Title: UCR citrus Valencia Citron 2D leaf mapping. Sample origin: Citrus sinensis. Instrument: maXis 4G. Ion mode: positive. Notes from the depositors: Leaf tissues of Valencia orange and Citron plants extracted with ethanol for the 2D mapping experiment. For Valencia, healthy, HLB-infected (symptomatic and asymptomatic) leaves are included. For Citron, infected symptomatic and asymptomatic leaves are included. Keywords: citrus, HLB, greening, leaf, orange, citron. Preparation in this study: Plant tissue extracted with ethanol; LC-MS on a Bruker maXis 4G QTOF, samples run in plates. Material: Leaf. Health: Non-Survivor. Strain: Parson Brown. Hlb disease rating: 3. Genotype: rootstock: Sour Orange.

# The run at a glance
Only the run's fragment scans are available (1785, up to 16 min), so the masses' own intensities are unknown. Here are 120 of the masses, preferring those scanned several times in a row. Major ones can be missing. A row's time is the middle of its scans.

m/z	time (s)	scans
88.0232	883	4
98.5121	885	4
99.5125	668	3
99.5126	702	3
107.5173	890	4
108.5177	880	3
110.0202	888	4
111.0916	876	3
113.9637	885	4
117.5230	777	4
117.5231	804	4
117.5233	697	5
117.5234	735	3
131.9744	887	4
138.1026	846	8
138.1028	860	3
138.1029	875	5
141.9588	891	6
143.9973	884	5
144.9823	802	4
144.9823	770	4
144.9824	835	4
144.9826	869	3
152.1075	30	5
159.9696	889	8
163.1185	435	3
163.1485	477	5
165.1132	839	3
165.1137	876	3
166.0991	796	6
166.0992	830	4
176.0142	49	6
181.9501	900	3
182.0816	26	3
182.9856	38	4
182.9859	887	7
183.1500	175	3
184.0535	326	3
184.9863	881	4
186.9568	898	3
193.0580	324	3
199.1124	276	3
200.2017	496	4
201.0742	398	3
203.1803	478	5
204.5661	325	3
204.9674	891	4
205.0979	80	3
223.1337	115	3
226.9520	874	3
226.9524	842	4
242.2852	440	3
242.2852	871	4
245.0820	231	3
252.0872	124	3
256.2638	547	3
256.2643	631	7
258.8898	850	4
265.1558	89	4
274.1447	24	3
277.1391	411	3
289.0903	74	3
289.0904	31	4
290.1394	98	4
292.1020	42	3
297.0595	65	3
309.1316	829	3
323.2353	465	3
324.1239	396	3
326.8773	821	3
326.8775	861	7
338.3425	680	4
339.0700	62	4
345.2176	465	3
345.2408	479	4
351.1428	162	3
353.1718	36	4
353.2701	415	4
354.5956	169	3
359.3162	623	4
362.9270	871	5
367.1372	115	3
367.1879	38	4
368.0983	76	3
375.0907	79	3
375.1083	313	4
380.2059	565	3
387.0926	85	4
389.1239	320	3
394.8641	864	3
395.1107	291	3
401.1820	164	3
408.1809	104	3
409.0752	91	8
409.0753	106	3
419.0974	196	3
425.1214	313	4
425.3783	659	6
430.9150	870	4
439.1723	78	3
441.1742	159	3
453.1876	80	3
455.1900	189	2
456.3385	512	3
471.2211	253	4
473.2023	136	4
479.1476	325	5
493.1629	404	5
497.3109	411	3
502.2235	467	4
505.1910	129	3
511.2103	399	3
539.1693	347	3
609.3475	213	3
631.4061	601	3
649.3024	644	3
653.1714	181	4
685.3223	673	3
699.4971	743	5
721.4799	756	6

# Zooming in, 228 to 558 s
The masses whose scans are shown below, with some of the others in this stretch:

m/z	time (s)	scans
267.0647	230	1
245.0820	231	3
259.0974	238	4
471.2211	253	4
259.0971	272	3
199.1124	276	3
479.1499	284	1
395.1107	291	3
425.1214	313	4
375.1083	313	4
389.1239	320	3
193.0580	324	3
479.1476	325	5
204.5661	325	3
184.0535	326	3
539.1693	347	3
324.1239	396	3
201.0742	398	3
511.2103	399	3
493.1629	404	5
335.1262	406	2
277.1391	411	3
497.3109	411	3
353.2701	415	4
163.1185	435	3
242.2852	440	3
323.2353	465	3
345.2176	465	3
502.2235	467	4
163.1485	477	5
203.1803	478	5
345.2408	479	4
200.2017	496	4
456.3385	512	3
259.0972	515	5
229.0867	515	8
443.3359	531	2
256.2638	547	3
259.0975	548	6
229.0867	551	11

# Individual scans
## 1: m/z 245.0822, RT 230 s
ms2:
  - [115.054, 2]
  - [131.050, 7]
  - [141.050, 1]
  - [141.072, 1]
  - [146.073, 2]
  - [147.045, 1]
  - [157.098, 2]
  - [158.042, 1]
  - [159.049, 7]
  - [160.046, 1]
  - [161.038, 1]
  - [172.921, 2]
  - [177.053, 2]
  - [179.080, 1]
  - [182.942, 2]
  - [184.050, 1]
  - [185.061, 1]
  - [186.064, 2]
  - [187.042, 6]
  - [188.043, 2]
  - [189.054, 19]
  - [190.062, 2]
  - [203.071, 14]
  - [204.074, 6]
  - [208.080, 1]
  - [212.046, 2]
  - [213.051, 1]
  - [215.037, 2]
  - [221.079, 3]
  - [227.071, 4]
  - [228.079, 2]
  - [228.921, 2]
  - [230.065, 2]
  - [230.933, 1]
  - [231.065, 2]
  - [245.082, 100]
Ion C14H13O4+, likely [M+H]+ of C14H12O4; structure open.
Peak formulas, by exact mass: 245.082 precursor; 231.065 C13H11O4+; 227.071 C14H11O3+; 203.071 C12H11O3+; 189.054 C11H9O3+; 185.061 C12H9O2+; 147.045 C9H7O2+; 131.050 C9H7O+; 115.054 C9H7+
Chance of each structure for C14H12O4 [M+H]+: 7-methoxy-8-[(E)-3-oxobut-1-enyl]chromen-2-one, COc1ccc2ccc(=O)oc2c1C=CC(C)=O, p=10%; Suberenone, COc1cc2oc(=O)ccc2cc1C=CC(C)=O, p=4%; other, p=86%

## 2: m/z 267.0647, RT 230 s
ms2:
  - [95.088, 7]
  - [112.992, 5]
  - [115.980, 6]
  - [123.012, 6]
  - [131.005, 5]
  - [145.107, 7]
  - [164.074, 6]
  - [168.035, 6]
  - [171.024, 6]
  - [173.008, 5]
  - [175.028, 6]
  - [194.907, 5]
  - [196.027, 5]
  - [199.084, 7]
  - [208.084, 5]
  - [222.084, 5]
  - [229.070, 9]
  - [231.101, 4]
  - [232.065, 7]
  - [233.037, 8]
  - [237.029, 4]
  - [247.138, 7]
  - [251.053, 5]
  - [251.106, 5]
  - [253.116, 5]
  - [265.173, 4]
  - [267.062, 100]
Elutes with scan 1, and the two masses fit one molecule, C14H12O4, as [M+H]+ there and [M+Na]+ here. That would make the ion C14H12NaO4+.

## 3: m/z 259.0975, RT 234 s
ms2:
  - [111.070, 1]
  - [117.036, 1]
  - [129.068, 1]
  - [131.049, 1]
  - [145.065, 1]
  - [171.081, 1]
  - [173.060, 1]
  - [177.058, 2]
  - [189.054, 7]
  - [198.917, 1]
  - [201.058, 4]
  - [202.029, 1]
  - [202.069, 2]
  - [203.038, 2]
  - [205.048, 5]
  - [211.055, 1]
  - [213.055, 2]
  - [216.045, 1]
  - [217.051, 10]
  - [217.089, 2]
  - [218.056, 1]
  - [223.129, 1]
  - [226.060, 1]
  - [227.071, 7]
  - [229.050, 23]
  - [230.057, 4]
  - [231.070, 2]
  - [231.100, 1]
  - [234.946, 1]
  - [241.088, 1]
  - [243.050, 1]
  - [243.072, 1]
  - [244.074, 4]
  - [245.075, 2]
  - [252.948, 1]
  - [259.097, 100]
The ion is C15H15O4+.
Peak formulas, by exact mass: 259.097 precursor; 231.100 C14H15O3+; 229.050 C13H9O4+; 227.071 C14H11O3+; 217.051 C12H9O4+; 213.055 C13H9O3+; 205.048 C11H9O4+; 189.054 C11H9O3+; 173.060 C11H9O2+; 171.081 C12H11O+; 145.065 C10H9O+

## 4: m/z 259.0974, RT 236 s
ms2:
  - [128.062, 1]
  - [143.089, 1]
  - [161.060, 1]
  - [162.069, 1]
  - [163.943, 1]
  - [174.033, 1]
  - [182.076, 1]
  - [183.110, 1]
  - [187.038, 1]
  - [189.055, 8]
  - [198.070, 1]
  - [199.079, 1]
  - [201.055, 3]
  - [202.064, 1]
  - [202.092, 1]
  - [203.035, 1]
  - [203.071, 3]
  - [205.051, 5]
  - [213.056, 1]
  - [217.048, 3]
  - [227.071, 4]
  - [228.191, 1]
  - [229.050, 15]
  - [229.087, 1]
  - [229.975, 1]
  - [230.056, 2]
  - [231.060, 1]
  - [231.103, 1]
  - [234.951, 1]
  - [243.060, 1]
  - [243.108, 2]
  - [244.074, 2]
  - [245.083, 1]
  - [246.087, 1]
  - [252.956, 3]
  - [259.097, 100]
Ion C15H15O4+, likely [M+H]+ of C15H14O4; structure open.
Peak formulas, by exact mass: 259.097 precursor; 231.103 C14H15O3+; 229.087 C14H13O3+; 229.050 C13H9O4+; 227.071 C14H11O3+; 217.048 C12H9O4+; 213.056 C13H9O3+; 205.051 C11H9O4+; 203.071 C12H11O3+; 203.035 C11H7O4+; 201.055 C12H9O3+; 189.055 C11H9O3+; 187.038 C11H7O3+; 161.060 C10H9O2+
Chance of each structure for C15H14O4 [M+H]+: Xanthoxyletin, COc1c2c(cc3oc(=O)ccc13)OC(C)(C)C=C2, p=24%; 5-Methoxyseselin, COc1cc2c(c3oc(=O)ccc13)C=CC(C)(C)O2, p=7%; other, p=69%

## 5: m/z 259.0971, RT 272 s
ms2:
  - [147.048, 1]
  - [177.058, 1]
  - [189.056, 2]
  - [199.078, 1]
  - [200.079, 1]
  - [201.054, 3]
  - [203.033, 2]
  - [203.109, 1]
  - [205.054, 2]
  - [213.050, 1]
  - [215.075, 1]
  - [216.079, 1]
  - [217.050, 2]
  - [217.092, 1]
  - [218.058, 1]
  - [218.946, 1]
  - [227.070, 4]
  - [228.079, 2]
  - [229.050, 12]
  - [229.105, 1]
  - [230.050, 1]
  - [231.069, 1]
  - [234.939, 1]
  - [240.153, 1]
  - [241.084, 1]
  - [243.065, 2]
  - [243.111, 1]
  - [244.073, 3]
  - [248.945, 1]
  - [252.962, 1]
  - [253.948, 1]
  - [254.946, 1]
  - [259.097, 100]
Level 3: C15H14O4 | [M+H]+ | Xanthoxyletin or isomer | C1(C)(C)C=Cc2c(cc3oc(=O)ccc3c2OC)O1 The spectrum does not separate it from Luvangetin (COc1c2c(cc3ccc(=O)oc13)C=CC(C)(C)O2).
Peak formulas, by exact mass: 259.097 precursor; 243.065 C14H11O4+; 241.084 C15H13O3+; 229.050 C13H9O4+; 227.070 C14H11O3+; 203.033 C11H7O4+; 201.054 C12H9O3+

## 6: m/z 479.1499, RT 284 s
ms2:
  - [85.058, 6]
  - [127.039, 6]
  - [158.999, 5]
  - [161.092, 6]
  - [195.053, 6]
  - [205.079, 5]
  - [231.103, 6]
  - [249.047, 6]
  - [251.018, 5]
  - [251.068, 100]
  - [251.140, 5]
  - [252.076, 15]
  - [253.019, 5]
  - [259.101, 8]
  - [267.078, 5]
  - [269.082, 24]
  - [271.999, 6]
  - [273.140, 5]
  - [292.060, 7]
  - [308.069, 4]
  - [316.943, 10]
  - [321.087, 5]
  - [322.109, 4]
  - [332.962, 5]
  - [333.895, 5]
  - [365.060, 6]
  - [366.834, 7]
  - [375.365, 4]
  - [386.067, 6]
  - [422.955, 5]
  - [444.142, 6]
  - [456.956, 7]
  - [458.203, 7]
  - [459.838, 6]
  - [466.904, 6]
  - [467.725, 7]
The ion is C28H24NaO6+. A better scan would help confirm this.
Peak formulas, by exact mass: 321.087 C21H14NaO2+; 269.082 C16H13O4+; 231.103 C14H15O3+; 127.039 C6H7O3+

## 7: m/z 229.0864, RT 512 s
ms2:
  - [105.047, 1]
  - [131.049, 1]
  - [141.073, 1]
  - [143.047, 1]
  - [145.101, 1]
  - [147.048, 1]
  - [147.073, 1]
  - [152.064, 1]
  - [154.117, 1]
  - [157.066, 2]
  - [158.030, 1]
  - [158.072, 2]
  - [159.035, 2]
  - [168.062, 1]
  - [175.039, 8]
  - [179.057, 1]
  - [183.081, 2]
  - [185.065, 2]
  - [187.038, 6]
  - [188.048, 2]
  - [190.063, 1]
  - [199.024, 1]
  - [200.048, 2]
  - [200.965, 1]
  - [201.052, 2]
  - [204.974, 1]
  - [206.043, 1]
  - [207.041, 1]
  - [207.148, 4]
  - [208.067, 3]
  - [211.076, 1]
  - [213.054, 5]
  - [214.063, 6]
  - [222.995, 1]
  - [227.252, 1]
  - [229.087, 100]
The ion is C14H13O3+.
Peak formulas, by exact mass: 229.087 precursor; 213.054 C13H9O3+; 211.076 C14H11O2+; 187.038 C11H7O3+; 183.081 C13H11O+; 175.039 C10H7O3+; 157.066 C11H9O+; 145.101 C11H13+; 131.049 C9H7O+
Chance of each structure for C14H12O3 [M+H]+: Seselin, CC1(C)C=Cc2c(ccc3ccc(=O)oc23)O1, p=10%; 2-prop-1-en-2-yl-2,3-dihydrofuro[2,3-g]chromen-6-one, C=C(C)C1Cc2cc3oc(=O)ccc3cc2O1, p=7%; other, p=83%

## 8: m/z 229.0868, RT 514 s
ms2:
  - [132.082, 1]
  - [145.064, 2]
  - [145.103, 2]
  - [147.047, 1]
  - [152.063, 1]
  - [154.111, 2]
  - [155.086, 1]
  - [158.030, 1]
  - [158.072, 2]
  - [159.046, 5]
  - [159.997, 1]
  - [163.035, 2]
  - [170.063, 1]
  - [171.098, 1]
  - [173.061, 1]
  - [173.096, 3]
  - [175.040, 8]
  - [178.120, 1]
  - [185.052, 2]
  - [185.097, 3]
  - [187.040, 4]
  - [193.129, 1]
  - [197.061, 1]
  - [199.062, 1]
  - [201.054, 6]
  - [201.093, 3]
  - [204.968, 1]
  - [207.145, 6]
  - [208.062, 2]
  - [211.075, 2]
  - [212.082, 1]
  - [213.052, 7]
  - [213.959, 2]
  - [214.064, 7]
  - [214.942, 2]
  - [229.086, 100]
The ion is C14H13O3+.
Peak formulas, by exact mass: 229.086 precursor; 213.052 C13H9O3+; 211.075 C14H11O2+; 201.054 C12H9O3+; 187.040 C11H7O3+; 185.097 C13H13O+; 175.040 C10H7O3+; 173.096 C12H13O+; 173.061 C11H9O2+; 155.086 C12H11+; 145.064 C10H9O+
Chance of each structure for C14H12O3 [M+H]+: Seselin, CC1(C)C=Cc2c(ccc3ccc(=O)oc23)O1, p=32%; 2,2-dimethylpyrano[3,2-h]chromen-9-one, CC1(C)C=Cc2ccc3ccc(=O)oc3c2O1, p=8%; other, p=60%

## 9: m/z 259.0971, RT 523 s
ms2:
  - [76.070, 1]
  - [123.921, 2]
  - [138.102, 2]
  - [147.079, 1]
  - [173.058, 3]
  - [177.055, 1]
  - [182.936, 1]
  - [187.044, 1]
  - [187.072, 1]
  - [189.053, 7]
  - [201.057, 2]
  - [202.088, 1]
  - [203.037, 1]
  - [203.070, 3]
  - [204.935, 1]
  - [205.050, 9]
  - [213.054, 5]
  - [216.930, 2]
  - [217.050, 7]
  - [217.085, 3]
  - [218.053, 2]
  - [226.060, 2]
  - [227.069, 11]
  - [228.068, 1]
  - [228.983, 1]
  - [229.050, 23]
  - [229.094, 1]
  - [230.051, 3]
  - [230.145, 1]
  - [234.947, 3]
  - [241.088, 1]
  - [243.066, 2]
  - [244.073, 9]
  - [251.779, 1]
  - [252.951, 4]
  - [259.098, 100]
The ion is C15H15O4+.
Peak formulas, by exact mass: 259.098 precursor; 243.066 C14H11O4+; 229.050 C13H9O4+; 227.069 C14H11O3+; 217.085 C13H13O3+; 217.050 C12H9O4+; 213.054 C13H9O3+; 205.050 C11H9O4+; 203.070 C12H11O3+; 189.053 C11H9O3+; 177.055 C10H9O3+; 147.079 C10H11O+

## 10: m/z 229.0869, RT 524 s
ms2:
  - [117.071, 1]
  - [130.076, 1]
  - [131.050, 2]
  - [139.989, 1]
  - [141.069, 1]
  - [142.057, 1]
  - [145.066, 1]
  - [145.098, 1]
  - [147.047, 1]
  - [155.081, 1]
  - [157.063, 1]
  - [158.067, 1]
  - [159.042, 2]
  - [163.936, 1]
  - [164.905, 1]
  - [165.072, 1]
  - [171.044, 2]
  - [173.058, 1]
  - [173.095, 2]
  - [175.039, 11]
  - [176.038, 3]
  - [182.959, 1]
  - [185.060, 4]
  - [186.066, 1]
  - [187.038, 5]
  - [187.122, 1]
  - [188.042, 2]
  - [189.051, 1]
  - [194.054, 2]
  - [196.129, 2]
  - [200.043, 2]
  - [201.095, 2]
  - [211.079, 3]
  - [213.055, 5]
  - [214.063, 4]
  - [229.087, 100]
Ion C14H13O3+, likely [M+H]+ of C14H12O3; structure open.
Peak formulas, by exact mass: 229.087 precursor; 213.055 C13H9O3+; 187.038 C11H7O3+; 185.060 C12H9O2+; 175.039 C10H7O3+; 173.095 C12H13O+; 173.058 C11H9O2+; 171.044 C11H7O2+; 145.066 C10H9O+; 141.069 C11H9+; 131.050 C9H7O+; 117.071 C9H9+
Chance of each structure for C14H12O3 [M+H]+: Seselin, CC1(C)C=Cc2c(ccc3ccc(=O)oc23)O1, p=18%; Xanthyletin, CC1(C)C=Cc2cc3ccc(=O)oc3cc2O1, p=11%; other, p=71%

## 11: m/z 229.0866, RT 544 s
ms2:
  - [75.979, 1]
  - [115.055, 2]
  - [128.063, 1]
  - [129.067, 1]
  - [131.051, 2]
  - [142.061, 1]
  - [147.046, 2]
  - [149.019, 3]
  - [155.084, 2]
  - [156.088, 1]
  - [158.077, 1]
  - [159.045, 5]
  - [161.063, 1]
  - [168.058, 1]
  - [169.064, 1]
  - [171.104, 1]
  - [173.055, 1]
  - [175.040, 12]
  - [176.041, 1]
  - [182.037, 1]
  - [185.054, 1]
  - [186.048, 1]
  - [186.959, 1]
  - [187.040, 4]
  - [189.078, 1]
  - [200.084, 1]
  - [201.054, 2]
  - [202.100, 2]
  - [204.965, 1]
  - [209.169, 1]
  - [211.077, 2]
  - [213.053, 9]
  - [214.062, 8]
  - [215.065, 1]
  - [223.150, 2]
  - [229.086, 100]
Ion C14H13O3+, likely [M+H]+ of C14H12O3; structure open.
Peak formulas, by exact mass: 229.086 precursor; 213.053 C13H9O3+; 201.054 C12H9O3+; 187.040 C11H7O3+; 175.040 C10H7O3+; 169.064 C12H9O+; 159.045 C10H7O2+; 115.055 C9H7+
Chance of each structure for C14H12O3 [M+H]+: Seselin, CC1(C)C=Cc2c(ccc3ccc(=O)oc23)O1, p=18%; Xanthyletin, CC1(C)C=Cc2cc3ccc(=O)oc3cc2O1, p=11%; other, p=71%

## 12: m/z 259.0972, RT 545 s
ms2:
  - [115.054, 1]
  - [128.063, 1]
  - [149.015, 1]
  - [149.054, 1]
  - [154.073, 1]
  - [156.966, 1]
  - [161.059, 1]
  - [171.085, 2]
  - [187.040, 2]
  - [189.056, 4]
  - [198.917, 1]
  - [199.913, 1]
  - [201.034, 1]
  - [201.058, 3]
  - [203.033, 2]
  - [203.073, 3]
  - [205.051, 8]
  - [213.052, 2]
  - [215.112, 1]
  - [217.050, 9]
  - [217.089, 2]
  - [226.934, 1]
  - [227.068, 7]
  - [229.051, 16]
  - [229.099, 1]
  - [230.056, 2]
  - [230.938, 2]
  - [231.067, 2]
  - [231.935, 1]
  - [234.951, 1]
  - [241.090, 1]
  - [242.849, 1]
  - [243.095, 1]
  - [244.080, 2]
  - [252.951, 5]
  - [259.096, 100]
The ion is C15H15O4+.
Peak formulas, by exact mass: 259.096 precursor; 229.051 C13H9O4+; 227.068 C14H11O3+; 217.050 C12H9O4+; 203.033 C11H7O4+; 189.056 C11H9O3+; 187.040 C11H7O3+; 161.059 C10H9O2+; 115.054 C9H7+

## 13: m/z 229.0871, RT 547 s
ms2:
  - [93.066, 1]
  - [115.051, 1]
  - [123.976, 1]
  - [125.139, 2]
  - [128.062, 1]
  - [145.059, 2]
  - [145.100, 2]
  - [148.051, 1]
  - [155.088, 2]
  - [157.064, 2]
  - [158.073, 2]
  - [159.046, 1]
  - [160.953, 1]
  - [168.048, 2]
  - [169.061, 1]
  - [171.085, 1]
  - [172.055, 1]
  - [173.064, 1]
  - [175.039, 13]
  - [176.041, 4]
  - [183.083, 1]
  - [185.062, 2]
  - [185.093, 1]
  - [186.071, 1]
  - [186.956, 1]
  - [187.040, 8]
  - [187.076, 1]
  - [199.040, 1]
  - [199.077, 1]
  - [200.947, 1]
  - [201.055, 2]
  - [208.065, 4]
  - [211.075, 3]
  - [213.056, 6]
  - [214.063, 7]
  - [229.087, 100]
Ion C14H13O3+, likely [M+H]+ of C14H12O3; structure open.
Peak formulas, by exact mass: 229.087 precursor; 213.056 C13H9O3+; 211.075 C14H11O2+; 201.055 C12H9O3+; 199.040 C12H7O3+; 187.076 C12H11O2+; 187.040 C11H7O3+; 175.039 C10H7O3+; 157.064 C11H9O+; 145.100 C11H13+
Chance of each structure for C14H12O3 [M+H]+: Seselin, CC1(C)C=Cc2c(ccc3ccc(=O)oc23)O1, p=9%; Xanthyletin, CC1(C)C=Cc2cc3ccc(=O)oc3cc2O1, p=9%; other, p=82%

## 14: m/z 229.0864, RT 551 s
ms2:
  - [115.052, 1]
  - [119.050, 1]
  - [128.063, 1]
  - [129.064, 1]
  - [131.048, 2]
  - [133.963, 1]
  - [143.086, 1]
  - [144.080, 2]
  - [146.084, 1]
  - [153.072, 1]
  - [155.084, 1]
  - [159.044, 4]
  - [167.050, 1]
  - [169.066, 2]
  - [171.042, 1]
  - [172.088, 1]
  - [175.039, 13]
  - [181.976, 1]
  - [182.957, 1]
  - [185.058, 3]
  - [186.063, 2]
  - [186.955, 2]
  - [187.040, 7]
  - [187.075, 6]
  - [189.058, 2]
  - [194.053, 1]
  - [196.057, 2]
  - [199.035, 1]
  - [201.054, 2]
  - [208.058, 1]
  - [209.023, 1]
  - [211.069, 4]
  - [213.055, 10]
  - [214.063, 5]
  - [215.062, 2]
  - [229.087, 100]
The ion is C14H13O3+.
Peak formulas, by exact mass: 229.087 precursor; 213.055 C13H9O3+; 201.054 C12H9O3+; 187.075 C12H11O2+; 187.040 C11H7O3+; 185.058 C12H9O2+; 175.039 C10H7O3+; 169.066 C12H9O+; 167.050 C12H7O+; 159.044 C10H7O2+; 155.084 C12H11+; 143.086 C11H11+; 131.048 C9H7O+; 119.050 C8H7O+

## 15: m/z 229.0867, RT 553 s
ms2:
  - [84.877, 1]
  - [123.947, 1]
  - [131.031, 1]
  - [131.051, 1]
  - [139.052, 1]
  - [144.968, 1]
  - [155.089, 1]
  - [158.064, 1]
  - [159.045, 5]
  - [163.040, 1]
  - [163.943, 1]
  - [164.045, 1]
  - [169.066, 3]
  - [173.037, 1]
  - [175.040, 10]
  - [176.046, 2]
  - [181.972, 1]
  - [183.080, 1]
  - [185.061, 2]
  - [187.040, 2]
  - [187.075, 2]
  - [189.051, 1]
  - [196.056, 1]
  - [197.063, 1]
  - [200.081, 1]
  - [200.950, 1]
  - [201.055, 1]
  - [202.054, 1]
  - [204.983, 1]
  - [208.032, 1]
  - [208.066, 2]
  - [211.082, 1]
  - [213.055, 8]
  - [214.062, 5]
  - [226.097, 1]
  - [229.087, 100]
The ion is C14H13O3+.
Peak formulas, by exact mass: 229.087 precursor; 213.055 C13H9O3+; 201.055 C12H9O3+; 187.075 C12H11O2+; 187.040 C11H7O3+; 185.061 C12H9O2+; 183.080 C13H11O+; 175.040 C10H7O3+; 169.066 C12H9O+; 163.040 C9H7O3+; 159.045 C10H7O2+

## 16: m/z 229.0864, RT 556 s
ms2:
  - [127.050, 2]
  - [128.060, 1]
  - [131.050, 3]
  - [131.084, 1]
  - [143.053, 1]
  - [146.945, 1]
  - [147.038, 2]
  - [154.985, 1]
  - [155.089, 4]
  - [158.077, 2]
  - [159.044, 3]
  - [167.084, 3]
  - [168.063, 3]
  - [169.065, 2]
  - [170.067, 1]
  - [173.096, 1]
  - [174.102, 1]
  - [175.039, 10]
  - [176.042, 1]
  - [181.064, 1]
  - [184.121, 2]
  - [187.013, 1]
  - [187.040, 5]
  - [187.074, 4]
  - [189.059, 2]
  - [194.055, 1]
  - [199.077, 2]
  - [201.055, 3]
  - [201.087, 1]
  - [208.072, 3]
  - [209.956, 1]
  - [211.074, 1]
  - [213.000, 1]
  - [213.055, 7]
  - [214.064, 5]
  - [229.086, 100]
The ion is C14H13O3+.
Peak formulas, by exact mass: 229.086 precursor; 213.055 C13H9O3+; 211.074 C14H11O2+; 201.055 C12H9O3+; 199.077 C13H11O2+; 187.074 C12H11O2+; 187.040 C11H7O3+; 181.064 C13H9O+; 175.039 C10H7O3+; 173.096 C12H13O+; 169.065 C12H9O+; 159.044 C10H7O2+; 131.050 C9H7O+
Chance of each structure for C14H12O3 [M+H]+: Seselin, CC1(C)C=Cc2c(ccc3ccc(=O)oc23)O1, p=24%; 2-prop-1-en-2-yl-2,3-dihydrofuro[2,3-g]chromen-6-one, C=C(C)C1Cc2cc3oc(=O)ccc3cc2O1, p=12%; angenomalin, C=C(C)C1Cc2c(ccc3ccc(=O)oc23)O1, p=9%; other, p=55%

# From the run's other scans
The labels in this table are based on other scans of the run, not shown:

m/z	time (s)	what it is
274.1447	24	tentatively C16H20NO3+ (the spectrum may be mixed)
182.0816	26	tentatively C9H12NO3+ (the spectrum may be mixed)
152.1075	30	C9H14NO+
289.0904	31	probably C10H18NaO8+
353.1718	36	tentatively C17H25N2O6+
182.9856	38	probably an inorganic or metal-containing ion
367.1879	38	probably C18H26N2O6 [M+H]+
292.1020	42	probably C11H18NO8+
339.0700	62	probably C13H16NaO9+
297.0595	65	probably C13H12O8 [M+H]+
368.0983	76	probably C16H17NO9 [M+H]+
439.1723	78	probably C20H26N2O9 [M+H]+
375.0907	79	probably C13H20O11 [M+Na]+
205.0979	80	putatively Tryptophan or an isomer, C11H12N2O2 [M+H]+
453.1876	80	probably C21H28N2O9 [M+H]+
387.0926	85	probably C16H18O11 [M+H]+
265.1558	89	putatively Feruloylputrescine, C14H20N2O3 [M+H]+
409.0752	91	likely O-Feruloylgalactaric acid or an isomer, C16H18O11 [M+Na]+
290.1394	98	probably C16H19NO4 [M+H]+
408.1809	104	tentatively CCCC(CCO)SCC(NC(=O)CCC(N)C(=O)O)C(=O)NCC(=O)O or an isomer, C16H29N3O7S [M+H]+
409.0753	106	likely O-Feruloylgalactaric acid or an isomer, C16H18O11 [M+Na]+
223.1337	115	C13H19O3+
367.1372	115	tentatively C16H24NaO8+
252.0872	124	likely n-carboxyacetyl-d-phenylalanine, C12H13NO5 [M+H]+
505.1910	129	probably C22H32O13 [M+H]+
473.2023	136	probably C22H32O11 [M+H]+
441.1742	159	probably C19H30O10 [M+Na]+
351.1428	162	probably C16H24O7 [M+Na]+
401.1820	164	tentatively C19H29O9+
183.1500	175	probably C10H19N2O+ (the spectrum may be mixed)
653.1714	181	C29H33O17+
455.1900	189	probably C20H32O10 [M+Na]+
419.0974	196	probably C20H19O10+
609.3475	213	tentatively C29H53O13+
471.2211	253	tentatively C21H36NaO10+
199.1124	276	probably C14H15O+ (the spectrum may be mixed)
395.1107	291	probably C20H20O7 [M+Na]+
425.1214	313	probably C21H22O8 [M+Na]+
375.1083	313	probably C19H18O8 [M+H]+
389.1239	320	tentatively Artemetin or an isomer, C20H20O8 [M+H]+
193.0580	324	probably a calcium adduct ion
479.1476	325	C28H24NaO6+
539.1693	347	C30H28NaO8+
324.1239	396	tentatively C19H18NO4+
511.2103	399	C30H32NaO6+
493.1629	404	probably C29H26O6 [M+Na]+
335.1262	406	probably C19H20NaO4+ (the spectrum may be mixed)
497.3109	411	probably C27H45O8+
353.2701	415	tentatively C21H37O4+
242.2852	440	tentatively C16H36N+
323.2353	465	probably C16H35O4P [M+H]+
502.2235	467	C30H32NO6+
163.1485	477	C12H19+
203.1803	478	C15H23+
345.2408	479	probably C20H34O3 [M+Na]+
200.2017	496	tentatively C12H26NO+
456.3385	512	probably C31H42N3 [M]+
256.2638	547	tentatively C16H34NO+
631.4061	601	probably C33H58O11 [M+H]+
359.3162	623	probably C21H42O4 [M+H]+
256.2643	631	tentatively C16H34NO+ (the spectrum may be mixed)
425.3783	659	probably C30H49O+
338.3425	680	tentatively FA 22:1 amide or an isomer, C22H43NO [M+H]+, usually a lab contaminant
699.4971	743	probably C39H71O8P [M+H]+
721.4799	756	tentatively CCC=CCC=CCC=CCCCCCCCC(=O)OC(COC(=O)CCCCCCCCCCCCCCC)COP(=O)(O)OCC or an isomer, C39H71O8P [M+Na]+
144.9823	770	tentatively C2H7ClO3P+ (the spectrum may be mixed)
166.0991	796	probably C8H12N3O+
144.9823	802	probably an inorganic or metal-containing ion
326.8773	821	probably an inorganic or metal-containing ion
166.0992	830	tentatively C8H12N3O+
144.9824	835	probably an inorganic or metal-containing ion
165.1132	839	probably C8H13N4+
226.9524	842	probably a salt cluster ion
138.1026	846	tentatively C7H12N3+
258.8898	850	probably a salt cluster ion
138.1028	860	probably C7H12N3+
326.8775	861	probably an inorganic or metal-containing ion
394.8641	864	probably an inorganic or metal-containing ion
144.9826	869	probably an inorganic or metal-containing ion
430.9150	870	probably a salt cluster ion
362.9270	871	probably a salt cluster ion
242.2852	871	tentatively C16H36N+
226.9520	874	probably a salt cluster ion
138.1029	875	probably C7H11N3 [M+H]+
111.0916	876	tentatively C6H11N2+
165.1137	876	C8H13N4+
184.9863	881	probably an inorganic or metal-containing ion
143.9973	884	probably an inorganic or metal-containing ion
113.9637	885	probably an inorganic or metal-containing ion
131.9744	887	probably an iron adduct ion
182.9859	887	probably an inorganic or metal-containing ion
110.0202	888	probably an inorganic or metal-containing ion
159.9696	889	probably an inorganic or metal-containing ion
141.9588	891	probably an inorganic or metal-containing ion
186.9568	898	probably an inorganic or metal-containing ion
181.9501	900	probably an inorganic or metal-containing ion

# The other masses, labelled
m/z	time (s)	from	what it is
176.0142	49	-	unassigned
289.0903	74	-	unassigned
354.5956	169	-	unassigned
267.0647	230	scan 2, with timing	probably [M+Na]+ of the molecule that gives 245.0820 (C14H12O4)
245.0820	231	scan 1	probably C14H12O4 [M+H]+
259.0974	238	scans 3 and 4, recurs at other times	probably C15H14O4 [M+H]+ (perhaps background, or a peak's tail)
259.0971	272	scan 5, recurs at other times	tentatively Xanthoxyletin or an isomer, C15H14O4 [M+H]+ (perhaps background, or a peak's tail)
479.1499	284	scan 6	probably C28H24NaO6+
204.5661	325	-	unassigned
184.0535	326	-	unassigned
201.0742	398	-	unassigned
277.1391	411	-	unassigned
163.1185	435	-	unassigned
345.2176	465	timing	probably [M+Na]+ of the molecule that gives 323.2353 (C16H35O4P)
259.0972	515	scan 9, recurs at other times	C15H15O4+ (perhaps background, or a peak's tail)
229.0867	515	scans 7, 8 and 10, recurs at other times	probably C14H12O3 [M+H]+ (perhaps background, or a peak's tail)
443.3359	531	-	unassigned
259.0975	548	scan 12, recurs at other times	C15H15O4+ (perhaps background, or a peak's tail)
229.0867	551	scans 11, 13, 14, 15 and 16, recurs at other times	probably C14H12O3 [M+H]+ (perhaps background, or a peak's tail)
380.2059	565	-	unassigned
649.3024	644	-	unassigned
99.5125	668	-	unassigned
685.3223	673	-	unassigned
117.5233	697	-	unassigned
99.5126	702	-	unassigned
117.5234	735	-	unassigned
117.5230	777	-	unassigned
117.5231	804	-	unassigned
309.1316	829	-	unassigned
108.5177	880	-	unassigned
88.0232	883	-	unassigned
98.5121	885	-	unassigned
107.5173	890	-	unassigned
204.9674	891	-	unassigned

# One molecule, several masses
- At 231 s, 2 masses probably come from one molecule, C14H12O4: 245.0820 [M+H]+ and 267.0647 [M+Na]+.
- At 465 s, 2 masses probably come from one molecule, C16H35O4P: 323.2353 [M+H]+ and 345.2176 [M+Na]+.